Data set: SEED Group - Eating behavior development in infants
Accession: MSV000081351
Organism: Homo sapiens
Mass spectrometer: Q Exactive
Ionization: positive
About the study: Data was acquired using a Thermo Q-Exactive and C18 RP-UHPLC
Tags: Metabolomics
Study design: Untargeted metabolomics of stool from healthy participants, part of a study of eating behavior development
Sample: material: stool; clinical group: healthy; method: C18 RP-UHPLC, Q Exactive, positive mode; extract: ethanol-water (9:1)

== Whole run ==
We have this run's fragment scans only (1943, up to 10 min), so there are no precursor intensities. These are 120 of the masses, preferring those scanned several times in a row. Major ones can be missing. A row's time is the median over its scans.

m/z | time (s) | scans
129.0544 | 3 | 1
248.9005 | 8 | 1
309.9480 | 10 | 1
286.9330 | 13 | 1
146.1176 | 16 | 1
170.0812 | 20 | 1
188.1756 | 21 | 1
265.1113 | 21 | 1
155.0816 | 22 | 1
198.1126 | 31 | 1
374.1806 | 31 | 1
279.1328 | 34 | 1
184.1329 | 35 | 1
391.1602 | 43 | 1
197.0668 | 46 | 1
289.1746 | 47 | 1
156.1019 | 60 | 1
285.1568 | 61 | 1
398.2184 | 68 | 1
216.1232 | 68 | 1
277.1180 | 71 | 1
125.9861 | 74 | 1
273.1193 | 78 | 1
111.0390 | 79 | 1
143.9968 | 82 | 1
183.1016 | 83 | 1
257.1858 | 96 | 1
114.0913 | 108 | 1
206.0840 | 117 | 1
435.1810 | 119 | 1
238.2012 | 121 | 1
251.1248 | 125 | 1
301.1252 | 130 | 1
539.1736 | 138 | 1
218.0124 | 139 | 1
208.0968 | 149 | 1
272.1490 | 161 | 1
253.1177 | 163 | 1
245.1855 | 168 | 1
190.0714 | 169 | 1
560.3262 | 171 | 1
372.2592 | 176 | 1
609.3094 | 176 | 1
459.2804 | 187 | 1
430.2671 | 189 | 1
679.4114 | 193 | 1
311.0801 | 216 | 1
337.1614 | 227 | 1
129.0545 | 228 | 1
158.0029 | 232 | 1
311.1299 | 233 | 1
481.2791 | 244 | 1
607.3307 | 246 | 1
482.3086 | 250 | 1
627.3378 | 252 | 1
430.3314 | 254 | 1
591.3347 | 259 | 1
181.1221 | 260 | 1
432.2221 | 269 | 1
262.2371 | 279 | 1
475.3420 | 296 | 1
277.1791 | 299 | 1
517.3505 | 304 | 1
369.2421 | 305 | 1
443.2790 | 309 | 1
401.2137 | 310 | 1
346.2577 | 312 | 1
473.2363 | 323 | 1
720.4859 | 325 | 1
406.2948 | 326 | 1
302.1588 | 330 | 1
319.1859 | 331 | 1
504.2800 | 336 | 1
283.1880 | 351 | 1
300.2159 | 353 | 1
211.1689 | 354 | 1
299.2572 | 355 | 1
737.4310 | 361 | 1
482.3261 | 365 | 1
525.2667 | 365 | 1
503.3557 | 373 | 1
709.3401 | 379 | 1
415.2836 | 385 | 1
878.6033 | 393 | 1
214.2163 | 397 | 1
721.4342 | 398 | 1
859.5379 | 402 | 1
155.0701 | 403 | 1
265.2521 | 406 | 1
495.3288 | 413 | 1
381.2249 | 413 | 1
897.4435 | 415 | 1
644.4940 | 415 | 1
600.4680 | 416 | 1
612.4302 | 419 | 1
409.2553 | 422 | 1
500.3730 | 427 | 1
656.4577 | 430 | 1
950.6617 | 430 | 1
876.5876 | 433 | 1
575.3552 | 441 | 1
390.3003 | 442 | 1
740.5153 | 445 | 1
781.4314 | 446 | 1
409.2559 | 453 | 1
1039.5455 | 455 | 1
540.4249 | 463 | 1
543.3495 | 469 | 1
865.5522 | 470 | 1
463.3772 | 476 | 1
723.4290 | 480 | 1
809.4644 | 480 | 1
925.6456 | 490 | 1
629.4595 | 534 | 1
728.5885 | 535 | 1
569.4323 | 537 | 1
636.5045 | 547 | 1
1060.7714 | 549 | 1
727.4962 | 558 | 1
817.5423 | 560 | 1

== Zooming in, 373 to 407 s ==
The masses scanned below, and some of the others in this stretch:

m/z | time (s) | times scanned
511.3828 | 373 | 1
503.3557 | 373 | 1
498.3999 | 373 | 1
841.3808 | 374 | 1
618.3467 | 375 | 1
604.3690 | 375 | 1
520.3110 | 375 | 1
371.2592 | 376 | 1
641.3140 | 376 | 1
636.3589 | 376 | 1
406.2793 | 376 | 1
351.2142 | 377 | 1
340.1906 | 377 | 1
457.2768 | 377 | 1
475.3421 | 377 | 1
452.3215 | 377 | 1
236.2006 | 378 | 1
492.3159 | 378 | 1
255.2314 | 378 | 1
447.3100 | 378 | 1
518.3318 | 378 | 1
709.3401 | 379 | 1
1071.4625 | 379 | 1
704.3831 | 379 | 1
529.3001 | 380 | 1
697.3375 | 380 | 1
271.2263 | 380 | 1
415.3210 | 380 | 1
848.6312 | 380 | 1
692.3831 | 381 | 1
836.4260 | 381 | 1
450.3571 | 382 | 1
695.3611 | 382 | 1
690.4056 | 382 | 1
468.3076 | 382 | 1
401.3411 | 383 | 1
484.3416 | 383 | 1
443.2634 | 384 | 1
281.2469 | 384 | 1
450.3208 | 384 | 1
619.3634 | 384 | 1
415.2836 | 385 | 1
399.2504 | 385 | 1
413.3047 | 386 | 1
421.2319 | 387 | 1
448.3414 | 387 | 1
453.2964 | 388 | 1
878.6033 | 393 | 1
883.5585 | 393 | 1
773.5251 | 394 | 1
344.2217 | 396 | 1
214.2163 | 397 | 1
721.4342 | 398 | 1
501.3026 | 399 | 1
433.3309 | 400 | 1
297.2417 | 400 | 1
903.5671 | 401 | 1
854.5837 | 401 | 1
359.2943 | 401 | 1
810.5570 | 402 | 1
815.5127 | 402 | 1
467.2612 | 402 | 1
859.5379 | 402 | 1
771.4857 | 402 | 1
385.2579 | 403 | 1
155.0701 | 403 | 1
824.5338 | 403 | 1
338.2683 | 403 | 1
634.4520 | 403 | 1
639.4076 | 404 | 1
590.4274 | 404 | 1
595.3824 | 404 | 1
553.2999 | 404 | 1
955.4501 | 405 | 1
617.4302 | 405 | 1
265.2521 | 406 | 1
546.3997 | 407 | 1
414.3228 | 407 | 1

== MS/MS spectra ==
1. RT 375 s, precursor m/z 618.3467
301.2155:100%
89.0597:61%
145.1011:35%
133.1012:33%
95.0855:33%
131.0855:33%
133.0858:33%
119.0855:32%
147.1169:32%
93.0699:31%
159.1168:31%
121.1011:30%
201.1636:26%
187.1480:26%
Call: Ion C30H52NO12+, likely [M+NH4]+ of C30H48O12; structure open. This scan alone may not settle the call. Confidence 0.83.
Peaks: 89.0597 C4H9O2+ | 93.0699 C7H9+ | 95.0855 C7H11+ | 119.0855 C9H11+ | 131.0855 C10H11+ | 133.0858 C6H13O3+ | 133.1012 C10H13+ | 145.1011 C11H13+ | 147.1169 C11H15+ | 159.1168 C12H15+ | 187.1480 C14H19+ | 201.1636 C15H21+ | 301.2155 C20H29O2+

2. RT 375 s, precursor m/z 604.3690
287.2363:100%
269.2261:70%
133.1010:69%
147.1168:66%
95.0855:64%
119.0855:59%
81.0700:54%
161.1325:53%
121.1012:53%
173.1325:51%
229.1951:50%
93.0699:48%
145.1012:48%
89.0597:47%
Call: Formula candidates: C30H54NO11+ 0.66. Under C30H54NO11+: fragment formulas: 287.2363 C20H31O+, 269.2261 C20H29+, 229.1951 C17H25+, 173.1325 C13H17+, 161.1325 C12H17+, 147.1168 C11H15+, 145.1012 C11H13+, 133.1010 C10H13+, 119.0855 C9H11+, 95.0855 C7H11+, 93.0699 C7H9+, 89.0597 C4H9O2+, 81.0700 C6H9+. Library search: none.

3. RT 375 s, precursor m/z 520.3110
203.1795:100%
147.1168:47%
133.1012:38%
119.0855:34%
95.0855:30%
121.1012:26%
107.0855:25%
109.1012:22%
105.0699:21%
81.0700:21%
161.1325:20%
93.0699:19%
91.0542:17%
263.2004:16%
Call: Best ion formula, uncertain: C23H47NNaO10+. This ion alone may not settle the call. Confidence 0.62.
Peaks: 81.0700 C6H9+ | 91.0542 C7H7+ | 93.0699 C7H9+ | 95.0855 C7H11+ | 105.0699 C8H9+ | 107.0855 C8H11+ | 109.1012 C8H13+ | 119.0855 C9H11+ | 133.1012 C10H13+ | 147.1168 C11H15+ | 161.1325 C12H17+ | 203.1795 C15H23+ | 263.2004 C17H27O2+

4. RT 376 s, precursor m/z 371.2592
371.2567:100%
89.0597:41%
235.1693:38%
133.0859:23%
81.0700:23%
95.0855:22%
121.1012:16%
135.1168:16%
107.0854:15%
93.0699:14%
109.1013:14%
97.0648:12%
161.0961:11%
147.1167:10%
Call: Tentatively 3-oxochola-4,6-dien-24-oate, CC(CCC(=O)O)C1CCC2C3C=CC4=CC(=O)CCC4(C)C3CCC12C or a related isomer (C24H34O3, [M+H]+). Confidence 0.63. Class: Steroids and steroid derivatives.
Peaks: 81.0700 C6H9+ | 93.0699 C7H9+ | 95.0855 C7H11+ | 97.0648 C6H9O+ | 107.0854 C8H11+ | 109.1013 C8H13+ | 135.1168 C10H15+ | 147.1167 C11H15+ | 161.0961 C11H13O+ | 235.1693 C15H23O2+ | 371.2567 precursor
Chance of each structure for C24H34O3 [M+H]+: 3-oxochola-4,6-dien-24-oate, CC(CCC(=O)O)C1CCC2C3C=CC4=CC(=O)CCC4(C)C3CCC12C 0.48 | CC(CCC(=O)O)C1CCC2C3C=CC4=CCCC(=O)C4(C)C3CCC12C 0.10 | CC(CC(=O)O)C1CCC2C3C=CC4=CC(=O)CC(C)C4(C)C3CCC12C 0.06 | something else 0.36

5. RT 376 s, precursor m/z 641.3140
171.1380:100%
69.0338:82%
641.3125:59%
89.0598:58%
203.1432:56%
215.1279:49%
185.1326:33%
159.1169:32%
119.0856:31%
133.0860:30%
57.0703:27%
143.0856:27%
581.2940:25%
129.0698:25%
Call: Neutral losses: C2H4O2 to 581.2940. Low-mass fragments fit 159.1169 C12H15+, 143.0856 C11H11+, 133.0860 C6H13O3+, 129.0698 C10H9+, 119.0856 C9H11+, 89.0598 C4H9O2+, 69.0338 C4H5O+, 57.0703 C4H9+. Commonly read as 133.0860 (polyethylene glycol unit), 89.0598 (polyethylene glycol unit), though other structures fit. Formula candidates: C32H49O13+ 0.22. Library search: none.

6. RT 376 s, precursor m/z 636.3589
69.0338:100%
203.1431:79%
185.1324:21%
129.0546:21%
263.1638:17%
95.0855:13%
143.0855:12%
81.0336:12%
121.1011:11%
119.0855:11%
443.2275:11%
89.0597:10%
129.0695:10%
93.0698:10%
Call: Formula candidates: C30H54NO13+ 0.73. If right, neutral C30H50O13, [M+NH4]+. Under C30H54NO13+: fragment formulas: 443.2275 C22H35O9+, 263.1638 C16H23O3+, 203.1431 C14H19O+, 185.1324 C14H17+, 143.0855 C11H11+, 129.0695 C10H9+, 129.0546 C6H9O3+, 119.0855 C9H11+, 95.0855 C7H11+, 93.0698 C7H9+, 89.0597 C4H9O2+, 81.0336 C5H5O+, 69.0338 C4H5O+. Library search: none.

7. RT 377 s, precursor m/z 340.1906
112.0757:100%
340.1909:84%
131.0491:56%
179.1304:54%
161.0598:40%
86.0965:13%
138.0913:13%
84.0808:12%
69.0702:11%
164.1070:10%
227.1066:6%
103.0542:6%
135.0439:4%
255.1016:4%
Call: Composition C21H26NO3+; not identified further. Confidence 0.99. Class: Benzodioxoles.
Peaks: 69.0702 C5H9+ | 84.0808 C5H10N+ | 86.0965 C5H12N+ | 103.0542 C8H7+ | 112.0757 C6H10NO+ | 131.0491 C9H7O+ | 135.0439 C8H7O2+ | 138.0913 C8H12NO+ | 161.0598 C10H9O2+ | 164.1070 C10H14NO+ | 179.1304 C11H17NO+• | 227.1066 C15H15O2+ | 340.1909 precursor

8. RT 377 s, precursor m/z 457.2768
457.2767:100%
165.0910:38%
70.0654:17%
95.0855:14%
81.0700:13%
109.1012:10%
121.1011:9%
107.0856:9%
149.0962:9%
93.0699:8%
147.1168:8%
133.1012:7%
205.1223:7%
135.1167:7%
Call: Low-mass fragments fit 149.0962 C10H13O+, 147.1168 C11H15+, 135.1167 C10H15+, 133.1012 C10H13+, 109.1012 C8H13+, 107.0856 C8H11+, 95.0855 C7H11+, 93.0699 C7H9+, 81.0700 C6H9+, 70.0654 C4H8N+. Commonly read as 70.0654 (proline immonium), though other structures fit. Formula: undetermined. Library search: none.

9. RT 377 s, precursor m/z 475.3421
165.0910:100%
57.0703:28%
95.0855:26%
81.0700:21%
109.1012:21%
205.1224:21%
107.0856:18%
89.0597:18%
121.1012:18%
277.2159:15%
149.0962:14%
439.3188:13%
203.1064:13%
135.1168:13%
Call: Composition C29H47O5+; not identified further. Confidence 0.99. Class: Prenol lipids.
Peaks: 57.0703 C4H9+ | 81.0700 C6H9+ | 95.0855 C7H11+ | 107.0856 C8H11+ | 109.1012 C8H13+ | 135.1168 C10H15+ | 149.0962 C10H13O+ | 165.0910 C10H13O2+ | 203.1064 C13H15O2+ | 205.1224 C13H17O2+ | 277.2159 C18H29O2+ | 439.3188 C29H43O3+ (loss of 2 H2O)

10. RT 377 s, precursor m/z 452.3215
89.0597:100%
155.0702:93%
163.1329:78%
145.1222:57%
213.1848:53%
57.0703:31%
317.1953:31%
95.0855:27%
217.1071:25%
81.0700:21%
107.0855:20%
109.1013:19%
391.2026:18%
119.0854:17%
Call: [M+NH4]+ of C22H42O8; best candidate, uncertain: Bis[2-(2-butoxyethoxy)ethyl] hexandioate, CCCCOCCOCCOC(=O)CCCCC(=O)OCCOCCOCCCC. Confidence 0.52.
Peaks: 57.0703 C4H9+ | 81.0700 C6H9+ | 89.0597 C4H9O2+ | 95.0855 C7H11+ | 107.0855 C8H11+ | 109.1013 C8H13+ | 119.0854 C9H11+ | 145.1222 C8H17O2+ | 155.0702 C8H11O3+ | 163.1329 C8H19O3+ | 213.1848 C13H25O2+ | 217.1071 C10H17O5+
Chance of each structure for C22H42O8 [M+NH4]+: Bis[2-(2-butoxyethoxy)ethyl] hexandioate, CCCCOCCOCCOC(=O)CCCCC(=O)OCCOCCOCCCC 0.52 | bis[2-[2-(2-methylpropoxy)ethoxy]ethyl] hexanedioate, CC(C)COCCOCCOC(=O)CCCCC(=O)OCCOCCOCC(C)C 0.05 | something else 0.43

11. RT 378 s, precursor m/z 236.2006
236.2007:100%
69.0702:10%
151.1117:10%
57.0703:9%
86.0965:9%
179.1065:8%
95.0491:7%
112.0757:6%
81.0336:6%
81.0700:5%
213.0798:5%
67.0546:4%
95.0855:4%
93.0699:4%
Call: Probably FA 10:2 amide of piperidine, C15H25NO, as [M+H]+. Confidence 0.78.
Peaks: 57.0703 C4H9+ | 67.0546 C5H7+ | 69.0702 C5H9+ | 81.0336 C5H5O+ | 81.0700 C6H9+ | 86.0965 C5H12N+ | 93.0699 C7H9+ | 95.0491 C6H7O+ | 95.0855 C7H11+ | 112.0757 C6H10NO+ | 151.1117 C10H15O+ (loss of C5H11N) | 236.2007 precursor

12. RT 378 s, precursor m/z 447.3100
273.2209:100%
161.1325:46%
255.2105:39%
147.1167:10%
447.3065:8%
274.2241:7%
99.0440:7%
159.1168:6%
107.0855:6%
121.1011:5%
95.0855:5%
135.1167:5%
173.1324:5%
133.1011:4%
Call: Composition C27H43O5+; not identified further. Confidence 1.00.
Peaks: 95.0855 C7H11+ | 99.0440 C5H7O2+ | 107.0855 C8H11+ | 133.1011 C10H13+ | 135.1167 C10H15+ | 147.1167 C11H15+ | 159.1168 C12H15+ | 161.1325 C12H17+ | 173.1324 C13H17+ | 255.2105 C19H27+ | 273.2209 C19H29O+ | 447.3065 precursor

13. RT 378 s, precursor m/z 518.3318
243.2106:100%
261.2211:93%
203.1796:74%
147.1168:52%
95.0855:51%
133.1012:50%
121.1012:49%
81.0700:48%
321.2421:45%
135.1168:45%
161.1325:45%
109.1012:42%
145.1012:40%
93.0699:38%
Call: Ion C26H48NO9+, likely [M+NH4]+ of C26H44O9; structure open. Confidence 0.93.
Peaks: 81.0700 C6H9+ | 93.0699 C7H9+ | 95.0855 C7H11+ | 109.1012 C8H13+ | 133.1012 C10H13+ | 135.1168 C10H15+ | 145.1012 C11H13+ | 147.1168 C11H15+ | 161.1325 C12H17+ | 203.1796 C15H23+ | 243.2106 C18H27+ | 261.2211 C18H29O+ | 321.2421 C20H33O3+

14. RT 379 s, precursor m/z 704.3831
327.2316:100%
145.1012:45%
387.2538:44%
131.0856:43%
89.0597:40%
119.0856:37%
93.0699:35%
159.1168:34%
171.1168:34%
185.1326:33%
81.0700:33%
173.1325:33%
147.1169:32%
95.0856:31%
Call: Low-mass fragments fit 173.1325 C13H17+, 171.1168 C13H15+, 159.1168 C12H15+, 147.1169 C11H15+, 145.1012 C11H13+, 131.0856 C10H11+, 119.0856 C9H11+, 95.0856 C7H11+, 93.0699 C7H9+, 89.0597 C4H9O2+, 81.0700 C6H9+. Commonly read as 89.0597 (polyethylene glycol unit), though other structures fit. Formula candidates: C34H58NO14+ 0.45. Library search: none.

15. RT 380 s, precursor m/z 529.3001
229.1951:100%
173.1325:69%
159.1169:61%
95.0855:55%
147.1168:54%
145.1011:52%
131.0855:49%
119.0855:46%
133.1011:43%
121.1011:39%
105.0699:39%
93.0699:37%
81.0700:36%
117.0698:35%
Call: Formula candidates: C27H45O10+ 0.76. Under C27H45O10+: assigned product ions: 229.1951 C17H25+, 173.1325 C13H17+, 159.1169 C12H15+, 147.1168 C11H15+, 145.1011 C11H13+, 133.1011 C10H13+, 131.0855 C10H11+, 119.0855 C9H11+, 117.0698 C9H9+, 105.0699 C8H9+, 95.0855 C7H11+, 93.0699 C7H9+, 81.0700 C6H9+. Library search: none.

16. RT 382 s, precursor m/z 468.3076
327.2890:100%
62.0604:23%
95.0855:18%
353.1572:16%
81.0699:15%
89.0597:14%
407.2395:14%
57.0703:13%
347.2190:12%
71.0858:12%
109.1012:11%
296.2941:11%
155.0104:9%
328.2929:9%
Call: lysophosphatidylethanolamine; LPE 17:0; C22H46NO7P; [M+H]+.
Peaks: 57.0703 C4H9+ | 62.0604 C2H8NO+ | 71.0858 C5H11+ | 81.0699 C6H9+ | 89.0597 C4H9O2+ | 95.0855 C7H11+ | 109.1012 C8H13+ | 155.0104 C3H8O5P+ | 296.2941 C19H38NO+ | 327.2890 C20H39O3+

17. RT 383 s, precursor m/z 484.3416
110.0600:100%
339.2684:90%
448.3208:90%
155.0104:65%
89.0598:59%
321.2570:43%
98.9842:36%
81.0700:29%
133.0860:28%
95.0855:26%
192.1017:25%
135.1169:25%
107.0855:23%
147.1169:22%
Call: Ion C30H46NO4+, likely [M+H]+ of C30H45NO4; structure open. Confidence 0.94. Class: Steroids and steroid derivatives.
Peaks: 81.0700 C6H9+ | 95.0855 C7H11+ | 107.0855 C8H11+ | 110.0600 C6H8NO+ | 135.1169 C10H15+ | 147.1169 C11H15+ | 192.1017 C11H14NO2+ | 321.2570 C24H33+ | 339.2684 C24H35O+ | 448.3208 C30H42NO2+ (loss of 2 H2O)
Chance of each structure for C30H45NO4 [M+H]+: CC(CCC(=O)Nc1ccccc1O)C1CCC2C3CCC4CC(O)CCC4(C)C3CC(O)C12C (in silico) 0.13 | something else 0.87

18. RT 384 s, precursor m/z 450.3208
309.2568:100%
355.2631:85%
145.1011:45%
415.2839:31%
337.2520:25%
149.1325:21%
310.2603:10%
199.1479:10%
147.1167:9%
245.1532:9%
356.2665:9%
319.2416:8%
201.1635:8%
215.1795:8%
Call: Composition C26H44NO5+; not identified further. Confidence 1.00. Class: Steroids and steroid derivatives.
Peaks: 145.1011 C11H13+ | 147.1167 C11H15+ | 149.1325 C11H17+ | 199.1479 C15H19+ | 201.1635 C15H21+ | 215.1795 C16H23+ | 245.1532 C16H21O2+ | 309.2568 C23H33+ | 319.2416 C24H31+ | 337.2520 C24H33O+ | 355.2631 C24H35O2+ | 415.2839 C26H39O4+ (loss of H2O + NH3)

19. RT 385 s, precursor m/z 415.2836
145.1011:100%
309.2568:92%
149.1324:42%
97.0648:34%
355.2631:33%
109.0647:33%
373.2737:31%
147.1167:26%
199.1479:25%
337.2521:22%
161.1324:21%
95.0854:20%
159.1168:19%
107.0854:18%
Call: Best ion formula, uncertain: C26H39O4+. Confidence 0.70.
Peaks: 95.0854 C7H11+ | 97.0648 C6H9O+ | 107.0854 C8H11+ | 109.0647 C7H9O+ | 145.1011 C11H13+ | 147.1167 C11H15+ | 149.1324 C11H17+ | 159.1168 C12H15+ | 161.1324 C12H17+ | 199.1479 C15H19+ | 309.2568 C23H33+ | 337.2521 C24H33O+ (loss of C2H6O3) | 355.2631 C24H35O2+ (loss of C2H4O2) | 373.2737 C24H37O3+ (loss of C2H2O)
Chance of each structure for C26H40O5 [M+H-H2O]+: CC(=O)OC1CCC2(C)C(CCC3C2CC(=O)C2(C)C(C(C)CCC(=O)O)CCC32)C1 0.21 | something else 0.79

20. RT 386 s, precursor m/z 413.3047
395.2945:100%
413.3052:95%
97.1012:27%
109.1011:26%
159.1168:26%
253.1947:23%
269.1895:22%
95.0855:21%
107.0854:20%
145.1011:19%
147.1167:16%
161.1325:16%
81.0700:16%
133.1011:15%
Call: Composition C27H41O3+; not identified further. Confidence 1.00. Class: Steroids and steroid derivatives.
Peaks: 81.0700 C6H9+ | 95.0855 C7H11+ | 97.1012 C7H13+ | 107.0854 C8H11+ | 109.1011 C8H13+ | 133.1011 C10H13+ | 145.1011 C11H13+ | 147.1167 C11H15+ | 159.1168 C12H15+ | 161.1325 C12H17+ | 253.1947 C19H25+ | 269.1895 C19H25O+ | 395.2945 C27H39O2+ (loss of H2O) | 413.3052 precursor

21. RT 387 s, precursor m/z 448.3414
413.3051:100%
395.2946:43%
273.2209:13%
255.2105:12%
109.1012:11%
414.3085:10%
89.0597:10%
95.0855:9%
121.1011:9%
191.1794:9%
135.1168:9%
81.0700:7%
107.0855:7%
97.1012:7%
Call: Tentatively CC(CCCC(C)C1CCC2C3C(O)CC4=CC(=O)CCC4(C)C3CCC12C)C(=O)O or a related isomer (C27H42O4, [M+NH4]+). Confidence 0.56. Class: Steroids and steroid derivatives.
Peaks: 81.0700 C6H9+ | 95.0855 C7H11+ | 97.1012 C7H13+ | 107.0855 C8H11+ | 109.1012 C8H13+ | 135.1168 C10H15+ | 191.1794 C14H23+ | 255.2105 C19H27+ | 273.2209 C19H29O+ | 395.2946 C27H39O2+ (loss of 2 H2O + NH3) | 413.3051 C27H41O3+ (loss of H2O + NH3)
Chance of each structure for C27H42O4 [M+NH4]+: CC(CCCC(C)C1CCC2C3C(O)CC4=CC(=O)CCC4(C)C3CCC12C)C(=O)O 0.27 | something else 0.73

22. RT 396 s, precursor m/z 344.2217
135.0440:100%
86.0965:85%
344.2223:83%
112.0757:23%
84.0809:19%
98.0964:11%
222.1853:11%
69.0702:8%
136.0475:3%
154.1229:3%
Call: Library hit: Piperolein B; C21H29NO3; [M+H]+; O=C(CCCCCCC=Cc1ccc2c(c1)OCO2)N1CCCCC1. Compound class: Benzodioxoles.
Peaks: 69.0702 C5H9+ | 84.0809 C5H10N+ tetrahydropyridinium (piperidine type) | 86.0965 C5H12N+ (piece *N1CCCCC1) | 98.0964 C6H12N+ | 112.0757 C6H10NO+ (piece *C(=O)N1CCCCC1) | 135.0440 C8H7O2+ | 154.1229 C9H16NO+ (piece *CCCC(=O)N1CCCCC1) | 222.1853 C14H24NO+ (piece *C=CCCCCCCC(=O)N1CCCCC1) | 344.2223 precursor

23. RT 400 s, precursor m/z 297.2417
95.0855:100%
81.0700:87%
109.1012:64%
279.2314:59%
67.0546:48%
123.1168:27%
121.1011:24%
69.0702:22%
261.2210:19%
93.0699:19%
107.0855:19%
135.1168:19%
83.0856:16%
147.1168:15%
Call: Composition C18H33O3+; not identified further. Confidence 1.00.
Peaks: 67.0546 C5H7+ | 69.0702 C5H9+ | 81.0700 C6H9+ | 83.0856 C6H11+ | 93.0699 C7H9+ | 95.0855 C7H11+ | 107.0855 C8H11+ | 109.1012 C8H13+ | 123.1168 C9H15+ | 135.1168 C10H15+ | 147.1168 C11H15+ | 261.2210 C18H29O+ (loss of 2 H2O) | 279.2314 C18H31O2+ (loss of H2O)

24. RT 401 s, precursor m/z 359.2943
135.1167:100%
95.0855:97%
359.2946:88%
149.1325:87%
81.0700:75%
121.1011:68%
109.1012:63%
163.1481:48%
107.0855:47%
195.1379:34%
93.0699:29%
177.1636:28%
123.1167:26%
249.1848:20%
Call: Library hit: Lithocholic acid; C24H40O3; [M+H-H2O]+; CC(CCC(=O)O)C1CCC2C3CCC4CC(O)CCC4(C)C3CCC12C.
Peaks: 81.0700 C6H9+ | 93.0699 C7H9+ | 95.0855 C7H11+ | 107.0855 C8H11+ | 109.1012 C8H13+ | 123.1167 C9H15+ | 135.1167 C10H15+ | 149.1325 C11H17+ | 163.1481 C12H19+ | 177.1636 C13H21+ | 195.1379 C12H19O2+ | 249.1848 C16H25O2+ | 359.2946 precursor

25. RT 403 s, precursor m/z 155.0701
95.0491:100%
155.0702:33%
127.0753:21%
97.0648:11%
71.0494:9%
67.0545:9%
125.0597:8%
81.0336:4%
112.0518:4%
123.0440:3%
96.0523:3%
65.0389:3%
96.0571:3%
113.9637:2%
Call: Composition C8H11O3+; not identified further. Confidence 1.00.
Peaks: 67.0545 C5H7+ (loss of C3H4O3) | 71.0494 C4H7O+ (loss of C4H4O2) | 81.0336 C5H5O+ (loss of C3H6O2) | 95.0491 C6H7O+ (loss of C2H4O2) | 97.0648 C6H9O+ (loss of C2H2O2) | 125.0597 C7H9O2+ (loss of CH2O) | 127.0753 C7H11O2+ (loss of CO) | 155.0702 precursor

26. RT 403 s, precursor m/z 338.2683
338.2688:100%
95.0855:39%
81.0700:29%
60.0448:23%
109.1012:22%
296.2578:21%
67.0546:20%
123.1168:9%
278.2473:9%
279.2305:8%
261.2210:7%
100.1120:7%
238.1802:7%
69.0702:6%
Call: Composition C20H36NO3+; not identified further. Confidence 1.00.
Peaks: 60.0448 C2H6NO+ | 67.0546 C5H7+ | 69.0702 C5H9+ | 81.0700 C6H9+ | 95.0855 C7H11+ | 100.1120 C6H14N+ | 109.1012 C8H13+ | 123.1168 C9H15+ | 238.1802 C14H24NO2+ | 261.2210 C18H29O+ (loss of C2H7NO2) | 278.2473 C18H32NO+ (loss of C2H4O2) | 279.2305 C18H31O2+ (loss of C2H5NO) | 296.2578 C18H34NO2+ (loss of C2H2O) | 338.2688 precursor

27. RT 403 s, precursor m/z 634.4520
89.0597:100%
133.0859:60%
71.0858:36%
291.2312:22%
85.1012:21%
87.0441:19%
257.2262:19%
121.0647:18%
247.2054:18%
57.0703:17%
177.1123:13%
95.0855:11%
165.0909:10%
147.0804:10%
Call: Tentative: Nonoxynol-9 (C33H60O10, [M+NH4]+), CCCCCCCCCc1ccc(OCCOCCOCCOCCOCCOCCOCCOCCOCCO)cc1, or a close isomer. (Phenol ethers).
Peaks: 57.0703 C4H9+ | 71.0858 C5H11+ | 85.1012 C6H13+ | 87.0441 C4H7O2+ | 89.0597 C4H9O2+ | 121.0647 C8H9O+ | 133.0859 C6H13O3+ | 147.0804 C10H11O+ | 165.0909 C10H13O2+ | 177.1123 C8H17O4+ | 247.2054 C17H27O+ | 291.2312 C19H31O2+

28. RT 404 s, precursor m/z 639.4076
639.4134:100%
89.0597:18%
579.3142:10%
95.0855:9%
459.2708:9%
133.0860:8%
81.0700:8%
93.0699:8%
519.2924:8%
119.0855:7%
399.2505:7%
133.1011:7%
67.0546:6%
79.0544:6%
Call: Appears at about the same time as scan 27, and together they fit one molecule, C33H60O10, as [M+NH4]+ there and [M+Na]+ here. Without that clue: Best ion formula, uncertain: C35H59O10+. This scan alone may not settle the call. Confidence 0.71.
Peaks: 67.0546 C5H7+ | 79.0544 C6H7+ | 81.0700 C6H9+ | 93.0699 C7H9+ | 95.0855 C7H11+ | 119.0855 C9H11+ | 133.1011 C10H13+ | 639.4134 precursor

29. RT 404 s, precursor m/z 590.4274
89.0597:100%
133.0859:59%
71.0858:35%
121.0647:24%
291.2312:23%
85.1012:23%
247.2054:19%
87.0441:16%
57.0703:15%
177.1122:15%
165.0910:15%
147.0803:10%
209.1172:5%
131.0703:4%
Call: Tentatively CCCCCCCCCc1ccc(OCCOCCOCCOCCOCCOCCOCCOCCO)cc1 or a related isomer (C31H56O9, [M+NH4]+). Confidence 0.52. Class: Phenol ethers.
Peaks: 57.0703 C4H9+ | 71.0858 C5H11+ | 85.1012 C6H13+ | 87.0441 C4H7O2+ | 121.0647 C8H9O+ | 131.0703 C6H11O3+ | 147.0803 C10H11O+ | 165.0910 C10H13O2+ | 209.1172 C12H17O3+ | 247.2054 C17H27O+ | 291.2312 C19H31O2+
Chance of each structure for C31H56O9 [M+NH4]+: CCCCCCCCCc1ccc(OCCOCCOCCOCCOCCOCCOCCOCCO)cc1 0.30 | CCCCCCC(C)(C)c1ccc(OCCOCCOCCOCCOCCOCCOCCOCCO)cc1 0.20 | something else 0.50

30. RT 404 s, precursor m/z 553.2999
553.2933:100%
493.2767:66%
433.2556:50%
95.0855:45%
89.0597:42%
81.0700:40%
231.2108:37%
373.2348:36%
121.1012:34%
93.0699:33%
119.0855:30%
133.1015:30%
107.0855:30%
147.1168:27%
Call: Low-mass fragments fit 147.1168 C11H15+, 133.1015 C10H13+, 119.0855 C9H11+, 107.0855 C8H11+, 95.0855 C7H11+, 93.0699 C7H9+, 89.0597 C4H9O2+, 81.0700 C6H9+. Commonly read as 89.0597 (polyethylene glycol unit), though other structures fit. Formula: undetermined. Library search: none.

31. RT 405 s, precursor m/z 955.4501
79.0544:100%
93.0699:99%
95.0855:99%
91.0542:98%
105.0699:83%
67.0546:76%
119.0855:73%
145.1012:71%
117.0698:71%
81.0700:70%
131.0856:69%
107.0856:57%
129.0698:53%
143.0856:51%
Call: Low-mass fragments fit 145.1012 C11H13+, 143.0856 C11H11+, 131.0856 C10H11+, 129.0698 C10H9+, 119.0855 C9H11+, 117.0698 C9H9+, 107.0856 C8H11+, 105.0699 C8H9+, 95.0855 C7H11+, 93.0699 C7H9+, 91.0542 C7H7+, 81.0700 C6H9+, 79.0544 C6H7+, 67.0546 C5H7+. Commonly read as 91.0542 (benzyl or tropylium), though other structures fit. Formula: undetermined. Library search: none.

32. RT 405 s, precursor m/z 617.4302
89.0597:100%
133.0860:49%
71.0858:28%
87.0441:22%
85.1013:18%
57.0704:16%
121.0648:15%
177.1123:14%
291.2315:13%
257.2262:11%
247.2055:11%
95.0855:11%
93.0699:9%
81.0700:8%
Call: [M+H]+ of C33H60O10, probably Nonoxynol-9, CCCCCCCCCc1ccc(OCCOCCOCCOCCOCCOCCOCCOCCOCCO)cc1. Confidence 0.71. Class: Phenol ethers.
Peaks: 57.0704 C4H9+ (piece *CCCC) | 71.0858 C5H11+ (piece *CCCCC) | 81.0700 C6H9+ | 85.1013 C6H13+ (piece *CCCCCC) | 87.0441 C4H7O2+ | 89.0597 C4H9O2+ (piece *CCOCCO) | 93.0699 C7H9+ | 95.0855 C7H11+ | 121.0648 C8H9O+ | 133.0860 C6H13O3+ (piece *CCOCCOCCO) | 177.1123 C8H17O4+ (piece *CCOCCOCCOCCO) | 247.2055 C17H27O+ (piece *CCOc1ccc(CCCCCCCCC)cc1) | 257.2262 C19H29+ | 291.2315 C19H31O2+ (piece *CCOCCOc1ccc(CCCCCCCCC)cc1)
Chance of each structure for C33H60O10 [M+H]+: Nonoxynol-9, CCCCCCCCCc1ccc(OCCOCCOCCOCCOCCOCCOCCOCCOCCO)cc1 0.71 | CCC(C)CC(C)(CC)c1ccc(OCCOCCOCCOCCOCCOCCOCCOCCOCCO)cc1 0.04 | something else 0.25

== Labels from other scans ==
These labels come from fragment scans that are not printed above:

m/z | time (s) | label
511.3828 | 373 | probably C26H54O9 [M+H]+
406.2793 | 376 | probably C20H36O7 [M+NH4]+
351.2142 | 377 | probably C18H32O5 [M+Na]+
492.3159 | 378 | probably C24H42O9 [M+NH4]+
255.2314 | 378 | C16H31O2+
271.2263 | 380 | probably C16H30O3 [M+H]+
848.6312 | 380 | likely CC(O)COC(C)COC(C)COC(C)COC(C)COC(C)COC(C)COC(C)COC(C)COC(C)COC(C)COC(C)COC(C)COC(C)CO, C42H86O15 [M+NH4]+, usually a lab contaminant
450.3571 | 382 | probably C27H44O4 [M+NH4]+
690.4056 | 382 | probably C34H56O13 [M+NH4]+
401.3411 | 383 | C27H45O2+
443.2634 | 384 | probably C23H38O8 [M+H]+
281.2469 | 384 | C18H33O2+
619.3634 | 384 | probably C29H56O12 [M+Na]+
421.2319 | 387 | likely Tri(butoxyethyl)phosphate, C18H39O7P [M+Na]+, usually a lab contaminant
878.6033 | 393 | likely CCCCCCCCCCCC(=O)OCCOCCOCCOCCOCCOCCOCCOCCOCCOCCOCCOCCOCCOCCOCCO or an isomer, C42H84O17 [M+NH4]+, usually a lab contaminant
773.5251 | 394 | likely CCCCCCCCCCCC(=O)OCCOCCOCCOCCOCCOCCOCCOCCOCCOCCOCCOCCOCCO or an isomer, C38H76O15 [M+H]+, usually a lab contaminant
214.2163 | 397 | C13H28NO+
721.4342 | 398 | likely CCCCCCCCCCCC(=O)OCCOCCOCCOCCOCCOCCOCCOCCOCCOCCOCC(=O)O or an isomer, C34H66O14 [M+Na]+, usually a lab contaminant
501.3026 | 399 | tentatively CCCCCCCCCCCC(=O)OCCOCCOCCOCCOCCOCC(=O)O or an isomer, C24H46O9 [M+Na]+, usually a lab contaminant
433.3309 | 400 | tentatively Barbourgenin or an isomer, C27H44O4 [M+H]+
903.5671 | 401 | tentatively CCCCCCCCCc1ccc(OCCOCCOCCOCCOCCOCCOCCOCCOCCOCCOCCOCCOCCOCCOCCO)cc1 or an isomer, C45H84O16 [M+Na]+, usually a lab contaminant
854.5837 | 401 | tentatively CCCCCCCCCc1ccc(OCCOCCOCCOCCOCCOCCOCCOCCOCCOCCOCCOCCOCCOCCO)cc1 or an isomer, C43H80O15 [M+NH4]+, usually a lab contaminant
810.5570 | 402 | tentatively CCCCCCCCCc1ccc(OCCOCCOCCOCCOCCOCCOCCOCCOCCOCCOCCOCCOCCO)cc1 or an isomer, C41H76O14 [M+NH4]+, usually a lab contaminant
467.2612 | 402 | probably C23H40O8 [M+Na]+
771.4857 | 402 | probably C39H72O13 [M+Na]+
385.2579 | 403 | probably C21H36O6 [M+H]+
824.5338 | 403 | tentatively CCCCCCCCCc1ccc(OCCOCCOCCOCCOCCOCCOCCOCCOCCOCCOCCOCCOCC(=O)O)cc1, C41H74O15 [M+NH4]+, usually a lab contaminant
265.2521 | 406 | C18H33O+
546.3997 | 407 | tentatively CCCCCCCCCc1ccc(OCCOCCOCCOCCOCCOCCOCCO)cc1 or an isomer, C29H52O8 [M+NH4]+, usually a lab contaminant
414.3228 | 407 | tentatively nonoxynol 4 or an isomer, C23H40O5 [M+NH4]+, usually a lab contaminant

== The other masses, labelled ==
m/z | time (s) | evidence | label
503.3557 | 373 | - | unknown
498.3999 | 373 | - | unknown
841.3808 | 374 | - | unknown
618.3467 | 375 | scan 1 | probably C30H48O12 [M+NH4]+
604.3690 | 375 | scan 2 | unknown
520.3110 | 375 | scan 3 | tentatively C23H47NNaO10+
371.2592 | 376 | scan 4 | tentatively 3-oxochola-4,6-dien-24-oate or an isomer, C24H34O3 [M+H]+
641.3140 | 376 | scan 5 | unknown
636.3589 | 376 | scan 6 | unknown
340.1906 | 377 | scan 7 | C21H26NO3+
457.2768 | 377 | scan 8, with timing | probably [M+Na]+ of the molecule that gives 452.3215 (tentatively Bis[2-(2-butoxyethoxy)ethyl] hexandioate), usually a lab contaminant
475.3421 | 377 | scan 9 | C29H47O5+
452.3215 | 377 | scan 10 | tentatively Bis[2-(2-butoxyethoxy)ethyl] hexandioate, C22H42O8 [M+NH4]+, usually a lab contaminant
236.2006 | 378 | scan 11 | likely FA 10:2 amide of piperidine, C15H25NO [M+H]+
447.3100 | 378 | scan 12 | C27H43O5+
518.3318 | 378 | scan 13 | probably C26H44O9 [M+NH4]+
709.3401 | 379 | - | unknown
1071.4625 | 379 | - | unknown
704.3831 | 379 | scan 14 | unknown
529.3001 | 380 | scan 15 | unknown
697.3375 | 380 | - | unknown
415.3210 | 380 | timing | probably [M+H-H2O]+ of the molecule that gives 450.3571 (C27H44O4)
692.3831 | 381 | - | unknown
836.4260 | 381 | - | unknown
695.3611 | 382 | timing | probably [M+Na]+ of the molecule that gives 690.4056 (C34H56O13)
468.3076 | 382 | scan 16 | LPE 17:0, C22H46NO7P [M+H]+
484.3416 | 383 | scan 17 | probably C30H45NO4 [M+H]+
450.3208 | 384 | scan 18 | C26H44NO5+
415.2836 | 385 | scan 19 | tentatively C26H39O4+
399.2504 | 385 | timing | probably [M+H]+ of the molecule that gives 421.2319 (likely Tri(butoxyethyl)phosphate), usually a lab contaminant
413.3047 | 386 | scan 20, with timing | probably [M+H-H2O]+ of the molecule that gives 448.3414 (C27H42O4)
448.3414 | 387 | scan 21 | tentatively CC(CCCC(C)C1CCC2C3C(O)CC4=CC(=O)CCC4(C)C3CCC12C)C(=O)O or an isomer, C27H42O4 [M+NH4]+
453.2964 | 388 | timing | probably [M+Na]+ of the molecule that gives 448.3414 (C27H42O4)
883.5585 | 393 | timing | probably [M+Na]+ of the molecule that gives 878.6033 (C42H84O17), usually a lab contaminant
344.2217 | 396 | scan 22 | putatively Piperolein B, C21H29NO3 [M+H]+
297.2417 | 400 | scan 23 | C18H33O3+
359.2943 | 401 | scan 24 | putatively Lithocholic acid, C24H40O3 [M+H-H2O]+
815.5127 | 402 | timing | probably [M+Na]+ of the molecule that gives 810.5570 (C41H76O14), usually a lab contaminant
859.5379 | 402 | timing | probably [M+Na]+ of the molecule that gives 854.5837 (C43H80O15), usually a lab contaminant
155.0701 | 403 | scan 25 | C8H11O3+
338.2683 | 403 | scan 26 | C20H36NO3+
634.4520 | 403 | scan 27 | tentatively Nonoxynol-9 or an isomer, C33H60O10 [M+NH4]+, usually a lab contaminant
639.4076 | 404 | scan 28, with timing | tentatively C35H59O10+, though it may just be [M+Na]+ of the molecule that gives 634.4520 (tentatively Nonoxynol-9 or an isomer), usually a lab contaminant
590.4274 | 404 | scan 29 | tentatively CCCCCCCCCc1ccc(OCCOCCOCCOCCOCCOCCOCCOCCO)cc1 or an isomer, C31H56O9 [M+NH4]+, usually a lab contaminant
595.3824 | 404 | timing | probably [M+Na]+ of the molecule that gives 590.4274 (tentatively CCCCCCCCCc1ccc(OCCOCCOCCOCCOCCOCCOCCOCCO)cc1 or an isomer), usually a lab contaminant
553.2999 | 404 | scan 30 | unknown
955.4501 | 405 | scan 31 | unknown
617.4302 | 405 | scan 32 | likely Nonoxynol-9, C33H60O10 [M+H]+, usually a lab contaminant

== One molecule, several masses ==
- At 377 s, 2 masses probably come from one molecule, tentatively Bis[2-(2-butoxyethoxy)ethyl] hexandioate (C22H42O8), usually a lab contaminant: 452.3215 [M+NH4]+ and 457.2768 [M+Na]+.
- At 382 s, 2 masses probably come from one molecule, C27H44O4: 450.3571 [M+NH4]+ and 415.3210 [M+H-H2O]+.
- At 382 s, 2 masses probably come from one molecule, C34H56O13: 690.4056 [M+NH4]+ and 695.3611 [M+Na]+.
- At 387 s, 2 masses probably come from one molecule, likely Tri(butoxyethyl)phosphate (C18H39O7P), usually a lab contaminant: 421.2319 [M+Na]+ and 399.2504 [M+H]+.
- At 387 s, 3 masses probably come from one molecule, tentatively CC(CCCC(C)C1CCC2C3C(O)CC4=CC(=O)CCC4(C)C3CCC12C)C(=O)O or an isomer (C27H42O4): 448.3414 [M+NH4]+, 453.2964 [M+Na]+ and 413.3047 [M+H-H2O]+.
- At 393 s, 2 masses probably come from one molecule, likely CCCCCCCCCCCC(=O)OCCOCCOCCOCCOCCOCCOCCOCCOCCOCCOCCOCCOCCOCCOCCO or an isomer (C42H84O17), usually a lab contaminant: 878.6033 [M+NH4]+ and 883.5585 [M+Na]+.
- At 401 s, 2 masses probably come from one molecule, tentatively CCCCCCCCCc1ccc(OCCOCCOCCOCCOCCOCCOCCOCCOCCOCCOCCOCCOCCOCCO)cc1 or an isomer (C43H80O15), usually a lab contaminant: 854.5837 [M+NH4]+ and 859.5379 [M+Na]+.
- At 402 s, 2 masses probably come from one molecule, tentatively CCCCCCCCCc1ccc(OCCOCCOCCOCCOCCOCCOCCOCCOCCOCCOCCOCCOCCO)cc1 or an isomer (C41H76O14), usually a lab contaminant: 810.5570 [M+NH4]+ and 815.5127 [M+Na]+.
- At 404 s, 2 masses probably come from one molecule, tentatively CCCCCCCCCc1ccc(OCCOCCOCCOCCOCCOCCOCCOCCO)cc1 or an isomer (C31H56O9), usually a lab contaminant: 590.4274 [M+NH4]+ and 595.3824 [M+Na]+.